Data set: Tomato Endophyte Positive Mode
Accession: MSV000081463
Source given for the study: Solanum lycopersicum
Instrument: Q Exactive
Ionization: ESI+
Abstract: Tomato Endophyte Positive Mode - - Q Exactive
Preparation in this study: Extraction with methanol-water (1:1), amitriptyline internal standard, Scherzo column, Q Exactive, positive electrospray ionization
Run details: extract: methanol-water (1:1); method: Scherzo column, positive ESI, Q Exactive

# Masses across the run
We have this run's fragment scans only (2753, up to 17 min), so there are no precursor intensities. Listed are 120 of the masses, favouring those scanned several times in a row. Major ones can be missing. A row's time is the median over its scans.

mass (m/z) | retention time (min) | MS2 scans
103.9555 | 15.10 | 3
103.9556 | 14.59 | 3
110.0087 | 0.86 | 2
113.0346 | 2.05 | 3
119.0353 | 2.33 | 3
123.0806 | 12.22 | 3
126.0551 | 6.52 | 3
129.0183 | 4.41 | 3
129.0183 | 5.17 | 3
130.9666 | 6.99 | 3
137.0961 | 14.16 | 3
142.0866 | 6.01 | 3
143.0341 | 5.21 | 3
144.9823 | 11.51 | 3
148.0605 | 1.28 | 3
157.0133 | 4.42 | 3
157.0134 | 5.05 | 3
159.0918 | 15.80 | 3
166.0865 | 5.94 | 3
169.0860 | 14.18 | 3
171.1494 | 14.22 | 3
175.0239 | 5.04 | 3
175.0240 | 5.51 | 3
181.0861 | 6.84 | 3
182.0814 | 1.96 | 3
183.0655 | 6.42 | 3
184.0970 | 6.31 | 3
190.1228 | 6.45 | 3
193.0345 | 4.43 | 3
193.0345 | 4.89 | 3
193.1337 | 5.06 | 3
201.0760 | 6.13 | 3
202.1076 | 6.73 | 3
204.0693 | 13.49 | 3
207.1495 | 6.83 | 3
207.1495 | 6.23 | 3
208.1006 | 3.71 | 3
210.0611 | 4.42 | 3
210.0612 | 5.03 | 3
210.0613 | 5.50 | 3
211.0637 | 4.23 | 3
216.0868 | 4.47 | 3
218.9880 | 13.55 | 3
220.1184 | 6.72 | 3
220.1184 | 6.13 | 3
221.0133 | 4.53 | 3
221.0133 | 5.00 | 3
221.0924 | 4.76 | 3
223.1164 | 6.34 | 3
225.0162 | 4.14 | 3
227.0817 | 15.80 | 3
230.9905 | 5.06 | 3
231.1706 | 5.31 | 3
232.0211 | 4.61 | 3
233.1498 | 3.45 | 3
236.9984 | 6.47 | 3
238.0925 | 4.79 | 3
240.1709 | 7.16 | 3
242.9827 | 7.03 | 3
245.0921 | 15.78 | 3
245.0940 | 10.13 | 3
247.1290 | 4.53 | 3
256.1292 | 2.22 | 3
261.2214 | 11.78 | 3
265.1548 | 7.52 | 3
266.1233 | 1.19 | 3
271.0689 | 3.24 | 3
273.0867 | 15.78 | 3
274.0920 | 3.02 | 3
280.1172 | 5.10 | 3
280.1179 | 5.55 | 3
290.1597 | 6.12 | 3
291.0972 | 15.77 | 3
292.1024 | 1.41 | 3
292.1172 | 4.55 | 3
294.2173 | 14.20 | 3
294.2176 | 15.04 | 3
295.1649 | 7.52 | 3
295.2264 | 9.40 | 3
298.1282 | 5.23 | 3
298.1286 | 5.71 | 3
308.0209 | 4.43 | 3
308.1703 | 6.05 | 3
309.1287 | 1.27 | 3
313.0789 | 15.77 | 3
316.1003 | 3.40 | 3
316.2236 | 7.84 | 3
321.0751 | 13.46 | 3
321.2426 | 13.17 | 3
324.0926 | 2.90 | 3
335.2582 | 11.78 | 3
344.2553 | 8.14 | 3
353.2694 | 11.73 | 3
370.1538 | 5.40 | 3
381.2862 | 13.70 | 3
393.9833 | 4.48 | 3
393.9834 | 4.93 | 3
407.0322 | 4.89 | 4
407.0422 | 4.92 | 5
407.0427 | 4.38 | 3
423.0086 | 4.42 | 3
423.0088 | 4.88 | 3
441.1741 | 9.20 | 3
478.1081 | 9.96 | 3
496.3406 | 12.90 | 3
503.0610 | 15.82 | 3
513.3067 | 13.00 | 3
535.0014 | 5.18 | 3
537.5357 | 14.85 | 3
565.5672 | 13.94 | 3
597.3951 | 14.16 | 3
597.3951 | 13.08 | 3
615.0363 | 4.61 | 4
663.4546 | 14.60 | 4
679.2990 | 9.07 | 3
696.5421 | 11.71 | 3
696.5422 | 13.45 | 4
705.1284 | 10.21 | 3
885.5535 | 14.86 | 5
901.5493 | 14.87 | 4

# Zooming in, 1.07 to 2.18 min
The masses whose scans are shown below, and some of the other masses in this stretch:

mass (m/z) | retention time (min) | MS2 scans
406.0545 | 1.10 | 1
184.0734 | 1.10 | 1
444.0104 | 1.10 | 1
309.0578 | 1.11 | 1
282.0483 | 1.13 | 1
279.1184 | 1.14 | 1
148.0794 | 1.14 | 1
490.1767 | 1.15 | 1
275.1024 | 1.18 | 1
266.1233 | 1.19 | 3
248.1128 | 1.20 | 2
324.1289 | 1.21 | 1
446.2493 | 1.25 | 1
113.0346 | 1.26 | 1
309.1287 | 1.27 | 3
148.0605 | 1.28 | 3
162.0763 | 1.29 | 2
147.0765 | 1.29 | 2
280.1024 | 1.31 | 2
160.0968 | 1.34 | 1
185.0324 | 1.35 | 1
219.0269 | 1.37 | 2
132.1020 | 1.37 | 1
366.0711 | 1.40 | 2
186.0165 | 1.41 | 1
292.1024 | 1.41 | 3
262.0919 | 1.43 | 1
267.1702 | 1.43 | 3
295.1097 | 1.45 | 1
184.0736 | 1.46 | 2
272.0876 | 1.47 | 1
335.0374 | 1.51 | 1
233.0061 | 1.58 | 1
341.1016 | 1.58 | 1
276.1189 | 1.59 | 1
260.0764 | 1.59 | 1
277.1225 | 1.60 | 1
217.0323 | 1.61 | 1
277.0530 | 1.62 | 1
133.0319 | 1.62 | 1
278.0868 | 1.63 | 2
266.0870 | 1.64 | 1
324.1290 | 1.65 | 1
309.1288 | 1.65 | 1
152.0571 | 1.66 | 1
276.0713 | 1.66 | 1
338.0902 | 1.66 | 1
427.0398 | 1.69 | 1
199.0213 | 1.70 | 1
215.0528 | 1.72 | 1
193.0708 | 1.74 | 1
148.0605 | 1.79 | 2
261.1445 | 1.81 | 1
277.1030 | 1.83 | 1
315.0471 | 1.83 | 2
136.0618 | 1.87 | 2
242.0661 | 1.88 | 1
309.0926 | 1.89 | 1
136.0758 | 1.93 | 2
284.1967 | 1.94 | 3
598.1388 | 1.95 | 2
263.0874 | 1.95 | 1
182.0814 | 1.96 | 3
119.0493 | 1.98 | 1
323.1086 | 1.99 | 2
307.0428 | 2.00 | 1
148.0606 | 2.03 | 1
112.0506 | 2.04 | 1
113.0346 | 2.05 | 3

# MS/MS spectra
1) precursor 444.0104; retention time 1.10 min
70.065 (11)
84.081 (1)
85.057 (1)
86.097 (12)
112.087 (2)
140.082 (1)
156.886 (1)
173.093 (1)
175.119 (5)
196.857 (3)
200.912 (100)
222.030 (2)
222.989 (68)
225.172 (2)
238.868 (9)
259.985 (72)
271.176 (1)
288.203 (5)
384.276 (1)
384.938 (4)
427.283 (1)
By mass alone: 86.097 C5H12N+, 70.065 C4H8N+.

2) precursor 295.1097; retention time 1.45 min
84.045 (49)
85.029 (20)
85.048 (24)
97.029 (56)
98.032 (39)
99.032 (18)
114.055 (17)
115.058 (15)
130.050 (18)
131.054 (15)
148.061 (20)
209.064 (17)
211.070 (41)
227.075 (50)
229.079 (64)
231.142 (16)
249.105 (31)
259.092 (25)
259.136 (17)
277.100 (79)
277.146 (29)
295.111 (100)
Neutral losses: H2O to 277.100, CH2O2 to 249.105. By mass alone: 130.050 C5H8NO3+, 114.055 C5H8NO2+, 97.029 C5H5O2+, 85.029 C4H5O2+, 84.045 C4H6NO+. Possible markers: 84.045 (glutamate or glutamine fragment).

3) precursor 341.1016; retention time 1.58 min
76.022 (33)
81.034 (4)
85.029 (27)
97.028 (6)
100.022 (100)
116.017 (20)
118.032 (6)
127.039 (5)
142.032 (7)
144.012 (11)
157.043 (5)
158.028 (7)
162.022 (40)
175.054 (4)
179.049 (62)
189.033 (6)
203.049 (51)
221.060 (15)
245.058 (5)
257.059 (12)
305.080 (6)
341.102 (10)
C11H21N2O8S+; most likely C11H20N2O8S as [M+H]+. No structure assigned. Likely class: Carboxylic acids and derivatives.
Assigned peaks:
  76.022: C2H6NS+
  85.029: C4H5O2+
  97.028: C5H5O2+
  100.022: C4H6NS+
  116.017: C4H6NOS+
  118.032: C4H8NOS+
  127.039: C6H7O3+
  142.032: C6H8NOS+ loss of C5H13NO7
  144.012: C5H6NO2S+ loss of C6H15NO6
  157.043: C6H9N2OS+ loss of C5H12O7
  158.028: C6H8NO2S+ loss of C5H13NO6
  162.022: C5H8NO3S+ loss of C6H13NO5
  175.054: C6H11N2O2S+ loss of C5H10O6
  179.049: C5H11N2O3S+ loss of C6H10O5
  189.033: C6H9N2O3S+ loss of C5H12O5
  203.049: C7H11N2O3S+ loss of C4H10O5
  221.060: C7H13N2O4S+ loss of C4H8O4
  245.058: C9H13N2O4S+
  257.059: C10H13N2O4S+
  305.080: C11H17N2O6S+ loss of 2 H2O
  341.102: precursor

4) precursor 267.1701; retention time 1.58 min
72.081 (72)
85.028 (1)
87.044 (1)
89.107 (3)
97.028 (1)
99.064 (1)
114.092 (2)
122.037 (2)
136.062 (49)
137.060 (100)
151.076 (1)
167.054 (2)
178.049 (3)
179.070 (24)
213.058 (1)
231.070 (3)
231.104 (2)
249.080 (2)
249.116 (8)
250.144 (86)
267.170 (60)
[M+H]+ of C14H22N2O3; a weak lead is COc1cc(CCC(=O)NCCCCN)ccc1O or something close to it. Likely class: Phenols.
Assigned peaks:
  72.081: C4H10N+ loss of C10H13NO3
  137.060: C8H9O2+ loss of C6H14N2O
  179.070: C10H11O3+ loss of C4H12N2
  250.144: C14H20NO3+ loss of NH3
  267.170: precursor
Chance of each structure for C14H22N2O3 [M+H]+:
  COc1cc(CCC(=O)NCCCCN)ccc1O 44%
  none of these 56%

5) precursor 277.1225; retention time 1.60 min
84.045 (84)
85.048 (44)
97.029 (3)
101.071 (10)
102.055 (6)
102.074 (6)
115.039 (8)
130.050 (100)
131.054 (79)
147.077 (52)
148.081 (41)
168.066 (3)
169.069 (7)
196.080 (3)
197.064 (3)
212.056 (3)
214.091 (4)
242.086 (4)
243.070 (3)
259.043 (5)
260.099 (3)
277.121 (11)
Likely gamma-Glutamylglutamine, NC(=O)CCC(NC(=O)CCC(N)C(=O)O)C(=O)O or a close isomer (C10H17N3O6, [M+H]+). Likely class: Carboxylic acids and derivatives. The selected precursor is its M+1 isotope peak.

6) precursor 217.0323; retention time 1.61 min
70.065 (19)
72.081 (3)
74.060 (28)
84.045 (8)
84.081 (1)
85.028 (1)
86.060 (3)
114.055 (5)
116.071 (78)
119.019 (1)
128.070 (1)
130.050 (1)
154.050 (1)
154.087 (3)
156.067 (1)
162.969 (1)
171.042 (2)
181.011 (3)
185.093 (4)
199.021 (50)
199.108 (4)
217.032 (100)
Neutral losses: H2O to 199.021.

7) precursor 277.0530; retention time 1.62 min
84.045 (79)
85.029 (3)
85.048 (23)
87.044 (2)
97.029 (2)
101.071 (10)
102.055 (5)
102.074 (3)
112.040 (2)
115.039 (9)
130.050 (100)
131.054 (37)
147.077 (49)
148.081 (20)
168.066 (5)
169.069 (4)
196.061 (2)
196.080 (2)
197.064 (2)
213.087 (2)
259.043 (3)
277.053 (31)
The ion is C8H14NaO9+. A better scan would help confirm this. Much of the strong signal is not assigned to this ion.

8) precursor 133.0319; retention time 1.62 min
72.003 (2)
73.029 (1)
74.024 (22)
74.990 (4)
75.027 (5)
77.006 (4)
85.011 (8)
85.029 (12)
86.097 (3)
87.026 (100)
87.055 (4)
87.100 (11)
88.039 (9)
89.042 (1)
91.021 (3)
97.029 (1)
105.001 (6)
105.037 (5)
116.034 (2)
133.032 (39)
C5H9O2S+; most likely C5H8O2S as [M+H]+. No structure assigned.
Assigned peaks:
  85.011: C4H5S+ loss of CH4O2
  85.029: C4H5O2+ loss of CH4S
  87.026: C4H7S+ loss of CH2O2
  105.001: C3H5O2S+ loss of C2H4
  105.037: C4H9OS+ loss of CO
  133.032: precursor
Chance of each structure for C5H8O2S [M+H]+:
  3-methylsulfanyloxolan-2-one, CSC1CCOC1=O 31%
  none of these 69%

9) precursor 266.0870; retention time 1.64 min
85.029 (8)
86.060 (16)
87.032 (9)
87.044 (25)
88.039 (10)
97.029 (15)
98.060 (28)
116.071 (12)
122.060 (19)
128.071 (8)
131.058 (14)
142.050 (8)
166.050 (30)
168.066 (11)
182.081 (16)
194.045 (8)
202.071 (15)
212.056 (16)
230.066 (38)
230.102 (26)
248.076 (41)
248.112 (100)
C9H16NO8+; most likely C9H15NO8 as [M+H]+. No structure assigned. Likely class: Carboxylic acids and derivatives.
Assigned peaks:
  85.029: C4H5O2+ loss of C5H11NO6
  86.060: C4H8NO+ loss of C5H8O7
  87.044: C4H7O2+ loss of C5H9NO6
  88.039: C3H6NO2+ loss of C6H10O6
  97.029: C5H5O2+ loss of C4H11NO6
  98.060: C5H8NO+ loss of C4H8O7
  116.071: C5H10NO2+ loss of C4H6O6
  122.060: C7H8NO+
  128.071: C6H10NO2+ loss of C3H6O6
  142.050: C6H8NO3+ loss of C3H8O5
  166.050: C8H8NO3+
  168.066: C8H10NO3+
  194.045: C9H8NO4+
  202.071: C8H12NO5+ loss of CH2O2 + H2O
  212.056: C9H10NO5+ loss of 3 H2O
  230.066: C9H12NO6+ loss of 2 H2O
  248.076: C9H14NO7+ loss of H2O
Chance of each structure for C9H15NO8 [M+H]+:
  O=C(O)CC(NCC(=O)C(O)C(O)CO)C(=O)O (in silico) 12%
  none of these 88%

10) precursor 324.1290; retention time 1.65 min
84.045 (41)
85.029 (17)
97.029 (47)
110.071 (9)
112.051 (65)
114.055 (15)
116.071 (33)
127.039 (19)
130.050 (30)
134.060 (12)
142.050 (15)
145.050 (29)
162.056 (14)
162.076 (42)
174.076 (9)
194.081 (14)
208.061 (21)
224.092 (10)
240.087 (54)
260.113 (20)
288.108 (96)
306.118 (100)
C12H22NO9+; most likely C12H21NO9 as [M+H]+. No structure assigned.
Assigned peaks:
  84.045: C4H6NO+
  85.029: C4H5O2+
  97.029: C5H5O2+
  116.071: C5H10NO2+
  127.039: C6H7O3+ loss of C6H15NO6
  130.050: C5H8NO3+ loss of C7H14O6
  134.060: C8H8NO+
  142.050: C6H8NO3+ loss of C6H14O6
  145.050: C6H9O4+ loss of C6H13NO5
  162.056: C9H8NO2+
  162.076: C6H12NO4+ loss of C6H10O5
  174.076: C7H12NO4+ loss of C5H10O5
  194.081: C10H12NO3+
  208.061: C10H10NO4+
  224.092: C11H14NO4+
  240.087: C11H14NO5+
  260.113: C11H18NO6+ loss of CH2O2 + H2O
  288.108: C12H18NO7+ loss of 2 H2O
  306.118: C12H20NO8+ loss of H2O
Chance of each structure for C12H21NO9 [M+H]+:
  COC(=O)CCC(NCC(=O)C(O)C(O)C(O)CO)C(=O)O (in silico) 8%
  O=CC(NC(CCCC(=O)O)C(=O)O)C(O)C(O)C(O)CO (in silico) 4%
  none of these 88%

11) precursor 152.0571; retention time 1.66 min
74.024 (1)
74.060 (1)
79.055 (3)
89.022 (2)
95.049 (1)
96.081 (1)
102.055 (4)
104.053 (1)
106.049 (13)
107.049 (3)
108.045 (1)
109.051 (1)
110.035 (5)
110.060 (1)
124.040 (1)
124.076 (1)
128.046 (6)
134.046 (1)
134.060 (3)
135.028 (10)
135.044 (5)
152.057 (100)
The ion is C5H6N5O+.

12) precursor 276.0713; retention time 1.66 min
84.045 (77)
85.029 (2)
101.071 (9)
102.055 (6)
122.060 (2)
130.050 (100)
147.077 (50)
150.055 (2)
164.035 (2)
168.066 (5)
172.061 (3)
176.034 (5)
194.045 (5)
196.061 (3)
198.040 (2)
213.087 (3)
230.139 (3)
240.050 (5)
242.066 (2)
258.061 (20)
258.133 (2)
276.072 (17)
C10H14NO8+; most likely C10H13NO8 as [M+H]+. No structure assigned. Likely class: Carboxylic acids and derivatives.
Assigned peaks:
  84.045: C4H6NO+ loss of C6H8O7
  102.055: C4H8NO2+ loss of C6H6O6
  130.050: C5H8NO3+ loss of C5H6O5
  168.066: C8H10NO3+ loss of C2H4O5
  176.034: C9H6NO3+
  194.045: C9H8NO4+
  240.050: C10H10NO6+ loss of 2 H2O
  258.061: C10H12NO7+ loss of H2O
  276.072: precursor
Chance of each structure for C10H13NO8 [M+H]+:
  O=C(O)CCC(=O)C(=O)NC(CCC(=O)O)C(=O)O (in silico) 8%
  O=C(O)CCC(NC(=O)CCC(=O)C(=O)O)C(=O)O (in silico) 8%
  none of these 84%

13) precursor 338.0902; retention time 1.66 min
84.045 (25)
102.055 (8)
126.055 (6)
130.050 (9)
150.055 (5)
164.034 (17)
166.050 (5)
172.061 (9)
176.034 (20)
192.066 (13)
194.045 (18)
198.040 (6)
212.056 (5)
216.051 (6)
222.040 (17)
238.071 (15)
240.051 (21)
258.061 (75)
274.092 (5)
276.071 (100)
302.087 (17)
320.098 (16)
Candidate ion formulas, none certain: C12H20NO8S+, score 0.83. Assuming C12H20NO8S+: assigned ions: 302.087 C12H16NO8+, 276.071 C10H14NO8+, 274.092 C11H16NO7+, 258.061 C10H12NO7+, 240.051 C10H10NO6+, 238.071 C11H12NO5+, 222.040 C10H8NO5+, 216.051 C8H10NO6+, 212.056 C9H10NO5+, 198.040 C8H8NO5+, 194.045 C9H8NO4+, 192.066 C10H10NO3+, 176.034 C9H6NO3+, 172.061 C7H10NO4+, 166.050 C8H8NO3+, 164.034 C8H6NO3+, 150.055 C8H8NO2+, 130.050 C5H8NO3+, 126.055 C6H8NO2+, 102.055 C4H8NO2+, 84.045 C4H6NO+.

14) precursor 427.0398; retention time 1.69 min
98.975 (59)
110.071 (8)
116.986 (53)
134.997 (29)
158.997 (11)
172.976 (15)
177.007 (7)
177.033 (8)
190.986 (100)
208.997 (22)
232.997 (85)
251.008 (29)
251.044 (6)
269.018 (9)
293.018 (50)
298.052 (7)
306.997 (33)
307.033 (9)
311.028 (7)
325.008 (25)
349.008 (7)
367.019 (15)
Candidate ion formulas, none certain: C11H15N4O12S+, score 0.09. Neutral losses: C2H4O2 to 367.019, C6H8O6 to 251.008. By mass alone: 110.071 C5H8N3+.

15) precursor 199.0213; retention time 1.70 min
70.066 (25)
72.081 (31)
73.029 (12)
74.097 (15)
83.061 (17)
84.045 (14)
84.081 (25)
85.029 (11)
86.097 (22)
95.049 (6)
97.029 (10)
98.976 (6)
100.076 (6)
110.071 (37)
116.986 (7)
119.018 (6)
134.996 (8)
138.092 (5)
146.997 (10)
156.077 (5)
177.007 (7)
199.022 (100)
By mass alone: 97.029 C5H5O2+, 85.029 C4H5O2+, 73.029 C3H5O2+.

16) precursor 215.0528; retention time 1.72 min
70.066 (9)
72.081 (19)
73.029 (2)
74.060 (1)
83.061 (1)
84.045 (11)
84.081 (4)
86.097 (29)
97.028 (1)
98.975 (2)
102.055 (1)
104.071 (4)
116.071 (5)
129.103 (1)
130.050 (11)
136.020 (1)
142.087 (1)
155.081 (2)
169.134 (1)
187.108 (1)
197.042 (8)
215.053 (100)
Candidate ion formulas, none certain: C5H15N2O3S2+, score 0.44. Neutral losses: H2O to 197.042. By mass alone: 84.045 C4H6NO+, 73.029 C3H5O2+. Possible markers: 84.045 (glutamate or glutamine fragment).

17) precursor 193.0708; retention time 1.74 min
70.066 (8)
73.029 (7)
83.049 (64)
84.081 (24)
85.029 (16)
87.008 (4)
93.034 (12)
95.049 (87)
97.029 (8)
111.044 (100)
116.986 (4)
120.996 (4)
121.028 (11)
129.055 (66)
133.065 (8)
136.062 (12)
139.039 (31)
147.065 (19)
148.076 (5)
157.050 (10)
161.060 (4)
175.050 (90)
Neutral losses: 2 H2O to 157.050, CH2O2 to 147.065, 3 H2O to 139.039, CH2O2 + H2O to 129.055. By mass alone: 136.062 C5H6N5+, 129.055 C6H9O3+, 85.029 C4H5O2+, 83.049 C5H7O+, 73.029 C3H5O2+, 70.066 C4H8N+.

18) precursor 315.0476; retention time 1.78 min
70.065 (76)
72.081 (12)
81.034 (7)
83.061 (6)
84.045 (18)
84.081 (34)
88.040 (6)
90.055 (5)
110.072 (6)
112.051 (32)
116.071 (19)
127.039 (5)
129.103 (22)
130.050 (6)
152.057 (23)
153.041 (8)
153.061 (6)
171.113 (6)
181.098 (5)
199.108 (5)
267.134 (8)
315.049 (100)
By mass alone: 130.050 C5H8NO3+, 127.039 C6H7O3+, 116.071 C5H10NO2+, 112.051 C4H6N3O+, 90.055 C3H8NO2+, 88.040 C3H6NO2+, 84.081 C5H10N+, 84.045 C4H6NO+, 83.061 C4H7N2+, 81.034 C5H5O+, 72.081 C4H10N+, 70.065 C4H8N+. Possible markers: 84.081 (lysine or pipecolate immonium), 84.045 (glutamate or glutamine fragment), 70.065 (proline immonium).

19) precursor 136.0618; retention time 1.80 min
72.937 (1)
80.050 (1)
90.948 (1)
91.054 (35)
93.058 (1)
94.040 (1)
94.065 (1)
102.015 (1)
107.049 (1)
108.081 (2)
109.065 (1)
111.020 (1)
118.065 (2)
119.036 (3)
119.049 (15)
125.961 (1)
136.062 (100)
The ion is C5H6N5+.

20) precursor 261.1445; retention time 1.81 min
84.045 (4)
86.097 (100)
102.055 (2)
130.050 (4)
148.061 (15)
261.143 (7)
[M+H]+ of C11H20N2O5; a weak lead is Leu-Glu, CC(C)CC(N)C(=O)NC(CCC(=O)O)C(=O)O or something close to it. Likely class: Carboxylic acids and derivatives.
Assigned peaks:
  86.097: C5H12N+ loss of C6H9NO5
  130.050: C5H8NO3+ loss of C6H13NO2
  148.061: C5H10NO4+ loss of C6H11NO
  261.143: precursor

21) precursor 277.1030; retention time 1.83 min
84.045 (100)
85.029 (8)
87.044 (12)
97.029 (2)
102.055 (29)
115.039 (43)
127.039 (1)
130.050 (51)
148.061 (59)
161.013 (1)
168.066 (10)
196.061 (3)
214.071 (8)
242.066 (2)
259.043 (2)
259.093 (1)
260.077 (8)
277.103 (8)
[M+H]+ of C10H16N2O7, probably .gamma.-Glutamyl-L-glutamic Acid, NC(CCC(=O)NC(CCC(=O)O)C(=O)O)C(=O)O. Likely class: Carboxylic acids and derivatives.
Assigned peaks:
  84.045: C4H6NO+ loss of C6H11NO6
  85.029: C4H5O2+ loss of C6H12N2O5
  87.044: C4H7O2+ loss of C6H10N2O5
  102.055: C4H8NO2+ (*CCC(N)C(=O)O)
  115.039: C5H7O3+ loss of C5H10N2O4
  130.050: C5H8NO3+ (*C(=O)CCC(N)C(=O)O)
  148.061: C5H10NO4+ (*NC(CCC(=O)O)C(=O)O)
  168.066: C8H10NO3+ loss of C2H7NO4
  214.071: C9H12NO5+ loss of CH5NO2
  260.077: C10H14NO7+ loss of NH3
  277.103: precursor
Chance of each structure for C10H16N2O7 [M+H]+:
  .gamma.-Glutamyl-L-glutamic Acid, NC(CCC(=O)NC(CCC(=O)O)C(=O)O)C(=O)O 83%
  Glu-glu, NC(CCC(=O)O)C(=O)NC(CCC(=O)O)C(=O)O 5%
  none of these 12%

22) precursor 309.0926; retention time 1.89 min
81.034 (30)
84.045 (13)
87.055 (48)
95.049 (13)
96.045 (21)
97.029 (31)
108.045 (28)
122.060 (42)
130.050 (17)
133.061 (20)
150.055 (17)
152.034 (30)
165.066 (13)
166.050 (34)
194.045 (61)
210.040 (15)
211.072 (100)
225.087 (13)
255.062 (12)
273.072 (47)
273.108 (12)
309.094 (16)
C10H17N2O9+; most likely C10H16N2O9 as [M+H]+. No structure assigned.
Assigned peaks:
  81.034: C5H5O+
  84.045: C4H6NO+
  87.055: C3H7N2O+
  95.049: C6H7O+
  96.045: C5H6NO+
  97.029: C5H5O2+
  108.045: C6H6NO+
  122.060: C7H8NO+ loss of C3H9NO8
  130.050: C5H8NO3+ loss of C5H9NO6
  133.061: C4H9N2O3+ loss of C6H8O6
  150.055: C8H8NO2+
  152.034: C7H6NO3+
  165.066: C8H9N2O2+
  166.050: C8H8NO3+
  194.045: C9H8NO4+
  210.040: C9H8NO5+
  211.072: C9H11N2O4+
  255.062: C10H11N2O6+ loss of 3 H2O
  273.072: C10H13N2O7+ loss of 2 H2O
  309.094: precursor
Chance of each structure for C10H16N2O9 [M+H]+:
  NC(=O)CC(NC(=O)C1OC(O)C(O)C(O)C1O)C(=O)O (in silico) 15%
  none of these 85%

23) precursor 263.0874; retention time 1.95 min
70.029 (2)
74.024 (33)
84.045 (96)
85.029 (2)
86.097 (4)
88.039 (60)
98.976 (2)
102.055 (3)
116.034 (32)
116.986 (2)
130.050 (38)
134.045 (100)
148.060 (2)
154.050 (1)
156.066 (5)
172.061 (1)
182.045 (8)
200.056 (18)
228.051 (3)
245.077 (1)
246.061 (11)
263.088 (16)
Tentatively Glutamylaspartate, NC(CCC(=O)NC(CC(=O)O)C(=O)O)C(=O)O (C9H14N2O7, [M+H]+). Likely class: Carboxylic acids and derivatives.
Assigned peaks:
  74.024: C2H4NO2+ loss of C7H11NO5
  84.045: C4H6NO+ loss of C5H9NO6
  88.039: C3H6NO2+ loss of C6H9NO5
  116.034: C4H6NO3+ loss of C5H9NO4
  130.050: C5H8NO3+ loss of C4H7NO4
  134.045: C4H8NO4+ loss of C5H7NO3
  156.066: C7H10NO3+ loss of C2H5NO4
  182.045: C8H8NO4+
  200.056: C8H10NO5+ loss of CH5NO2
  246.061: C9H12NO7+ loss of NH3
  263.088: precursor
Chance of each structure for C9H14N2O7 [M+H]+:
  Glutamylaspartate, NC(CCC(=O)NC(CC(=O)O)C(=O)O)C(=O)O 67%
  none of these 33%

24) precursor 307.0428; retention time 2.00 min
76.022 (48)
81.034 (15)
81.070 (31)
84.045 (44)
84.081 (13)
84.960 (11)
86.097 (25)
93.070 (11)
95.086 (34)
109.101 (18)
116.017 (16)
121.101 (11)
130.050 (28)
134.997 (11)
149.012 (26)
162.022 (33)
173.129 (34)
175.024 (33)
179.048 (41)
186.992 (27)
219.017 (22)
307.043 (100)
By mass alone: 130.050 C5H8NO3+, 95.086 C7H11+, 93.070 C7H9+, 86.097 C5H12N+, 84.081 C5H10N+, 84.045 C4H6NO+, 81.070 C6H9+, 81.034 C5H5O+. Possible markers: 86.097 (leucine or isoleucine immonium), 84.081 (lysine or pipecolate immonium), 84.045 (glutamate or glutamine fragment).

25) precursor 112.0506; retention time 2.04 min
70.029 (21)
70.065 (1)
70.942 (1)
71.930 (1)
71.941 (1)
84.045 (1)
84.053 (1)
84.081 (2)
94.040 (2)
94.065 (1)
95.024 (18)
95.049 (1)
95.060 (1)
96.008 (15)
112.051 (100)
[M+H]+ of C4H5N3O, probably Cytosine, N=c1ccnc(O)[nH]1. Likely class: Diazines.
Assigned peaks:
  70.029: C3H4NO+ loss of CH2N2
  94.040: C4H4N3+ loss of H2O
  95.024: C4H3N2O+ loss of NH3
  112.051: precursor
Chance of each structure for C4H5N3O [M+H]+:
  Cytosine, N=c1ccnc(O)[nH]1 72%
  Isocytosine, Nc1nc(=O)cc[nH]1 4%
  none of these 24%

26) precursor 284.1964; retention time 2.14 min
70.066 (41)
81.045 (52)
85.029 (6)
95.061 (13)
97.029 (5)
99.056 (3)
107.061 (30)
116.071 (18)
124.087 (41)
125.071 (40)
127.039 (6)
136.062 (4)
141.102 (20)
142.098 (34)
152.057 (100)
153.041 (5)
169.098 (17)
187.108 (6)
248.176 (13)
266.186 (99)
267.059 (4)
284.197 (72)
Best ion formula, uncertain: C14H26N3O3+. A better scan would help confirm this.
Assigned peaks:
  70.066: C4H8N+
  81.045: C4H5N2+
  85.029: C4H5O2+ loss of C10H21N3O
  95.061: C5H7N2+ loss of C9H19NO3
  97.029: C5H5O2+ loss of C9H21N3O
  107.061: C6H7N2+ loss of C8H19NO3
  116.071: C5H10NO2+ loss of C9H16N2O
  124.087: C6H10N3+ loss of C8H16O3
  125.071: C6H9N2O+ loss of C8H17NO2
  127.039: C6H7O3+ loss of C8H19N3
  141.102: C7H13N2O+ loss of C7H13NO2
  142.098: C6H12N3O+ loss of C8H14O2
  169.098: C8H13N2O2+ loss of C6H13NO
  187.108: C8H15N2O3+ loss of C6H11N
  248.176: C14H22N3O+ loss of 2 H2O
  266.186: C14H24N3O2+ loss of H2O
  284.197: precursor

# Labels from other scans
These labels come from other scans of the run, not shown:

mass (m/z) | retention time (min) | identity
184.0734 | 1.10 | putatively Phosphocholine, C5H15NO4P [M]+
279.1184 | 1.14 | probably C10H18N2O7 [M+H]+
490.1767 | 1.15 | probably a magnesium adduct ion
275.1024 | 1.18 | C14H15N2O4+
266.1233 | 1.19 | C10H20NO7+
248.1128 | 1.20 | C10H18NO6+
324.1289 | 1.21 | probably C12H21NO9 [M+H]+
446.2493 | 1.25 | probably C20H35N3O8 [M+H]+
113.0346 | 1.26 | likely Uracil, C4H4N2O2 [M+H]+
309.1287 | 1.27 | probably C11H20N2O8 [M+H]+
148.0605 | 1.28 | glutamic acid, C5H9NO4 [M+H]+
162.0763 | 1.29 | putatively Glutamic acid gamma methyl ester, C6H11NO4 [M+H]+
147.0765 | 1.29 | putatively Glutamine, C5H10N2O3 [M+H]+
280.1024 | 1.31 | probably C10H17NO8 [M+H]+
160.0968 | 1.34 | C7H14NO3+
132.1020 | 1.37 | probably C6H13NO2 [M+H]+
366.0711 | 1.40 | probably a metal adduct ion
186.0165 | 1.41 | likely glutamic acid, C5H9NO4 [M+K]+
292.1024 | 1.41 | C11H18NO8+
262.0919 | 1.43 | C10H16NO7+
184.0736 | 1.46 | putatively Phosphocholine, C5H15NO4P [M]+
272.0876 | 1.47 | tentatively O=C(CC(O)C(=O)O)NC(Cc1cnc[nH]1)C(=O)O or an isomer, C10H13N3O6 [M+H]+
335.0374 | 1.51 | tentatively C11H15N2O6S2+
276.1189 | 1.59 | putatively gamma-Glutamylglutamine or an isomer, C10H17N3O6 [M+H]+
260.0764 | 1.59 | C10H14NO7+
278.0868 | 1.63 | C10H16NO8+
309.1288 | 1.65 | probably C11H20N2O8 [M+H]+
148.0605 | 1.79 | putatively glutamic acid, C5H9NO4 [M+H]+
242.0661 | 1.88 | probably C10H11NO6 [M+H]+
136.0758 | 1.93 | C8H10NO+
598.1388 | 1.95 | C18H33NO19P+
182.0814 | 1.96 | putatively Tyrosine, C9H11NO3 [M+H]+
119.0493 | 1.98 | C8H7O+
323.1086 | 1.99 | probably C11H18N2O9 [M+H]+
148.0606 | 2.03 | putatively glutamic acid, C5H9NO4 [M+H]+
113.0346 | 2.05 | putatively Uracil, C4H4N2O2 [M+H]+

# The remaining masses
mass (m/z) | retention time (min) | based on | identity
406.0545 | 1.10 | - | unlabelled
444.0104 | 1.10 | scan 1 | unlabelled
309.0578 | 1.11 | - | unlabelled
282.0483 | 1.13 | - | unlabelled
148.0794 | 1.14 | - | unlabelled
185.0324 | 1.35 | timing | probably [M+K]+ of the molecule that gives 147.0765 (putatively Glutamine)
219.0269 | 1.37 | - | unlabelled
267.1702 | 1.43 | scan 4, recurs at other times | tentatively COc1cc(CCC(=O)NCCCCN)ccc1O or an isomer, C14H22N2O3 [M+H]+ (perhaps background, or a peak's tail)
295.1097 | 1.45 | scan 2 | unlabelled
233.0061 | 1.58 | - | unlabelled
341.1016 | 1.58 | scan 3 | probably C11H20N2O8S [M+H]+
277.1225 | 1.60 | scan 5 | perhaps an isotope peak of C10H18N3O6+
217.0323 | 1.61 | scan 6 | unlabelled
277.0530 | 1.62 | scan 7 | probably C8H14NaO9+ (the spectrum may be mixed)
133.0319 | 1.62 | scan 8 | probably C5H8O2S [M+H]+
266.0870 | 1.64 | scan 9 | probably C9H15NO8 [M+H]+
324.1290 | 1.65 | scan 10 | probably C12H21NO9 [M+H]+
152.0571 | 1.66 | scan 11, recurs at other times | probably C5H6N5O+ (perhaps background, or a peak's tail)
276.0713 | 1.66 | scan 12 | probably C10H13NO8 [M+H]+
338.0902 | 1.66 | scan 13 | unlabelled
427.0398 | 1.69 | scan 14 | unlabelled
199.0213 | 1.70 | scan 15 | unlabelled
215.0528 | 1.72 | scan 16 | unlabelled
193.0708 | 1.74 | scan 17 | unlabelled
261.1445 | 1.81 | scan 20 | tentatively Leu-Glu or an isomer, C11H20N2O5 [M+H]+
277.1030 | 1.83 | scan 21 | likely .gamma.-Glutamyl-L-glutamic Acid, C10H16N2O7 [M+H]+
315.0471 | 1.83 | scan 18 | unlabelled
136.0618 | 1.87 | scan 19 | probably C5H6N5+
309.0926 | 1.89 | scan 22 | probably C10H16N2O9 [M+H]+
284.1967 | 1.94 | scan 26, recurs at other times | tentatively C14H26N3O3+ (perhaps background, or a peak's tail)
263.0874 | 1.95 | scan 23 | tentatively Glutamylaspartate, C9H14N2O7 [M+H]+
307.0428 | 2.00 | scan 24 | unlabelled
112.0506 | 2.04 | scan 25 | likely Cytosine, C4H5N3O [M+H]+

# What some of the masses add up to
- At 1.29 min, 2 masses probably come from one molecule, putatively Glutamine (C5H10N2O3): 147.0765 [M+H]+ and 185.0324 [M+K]+.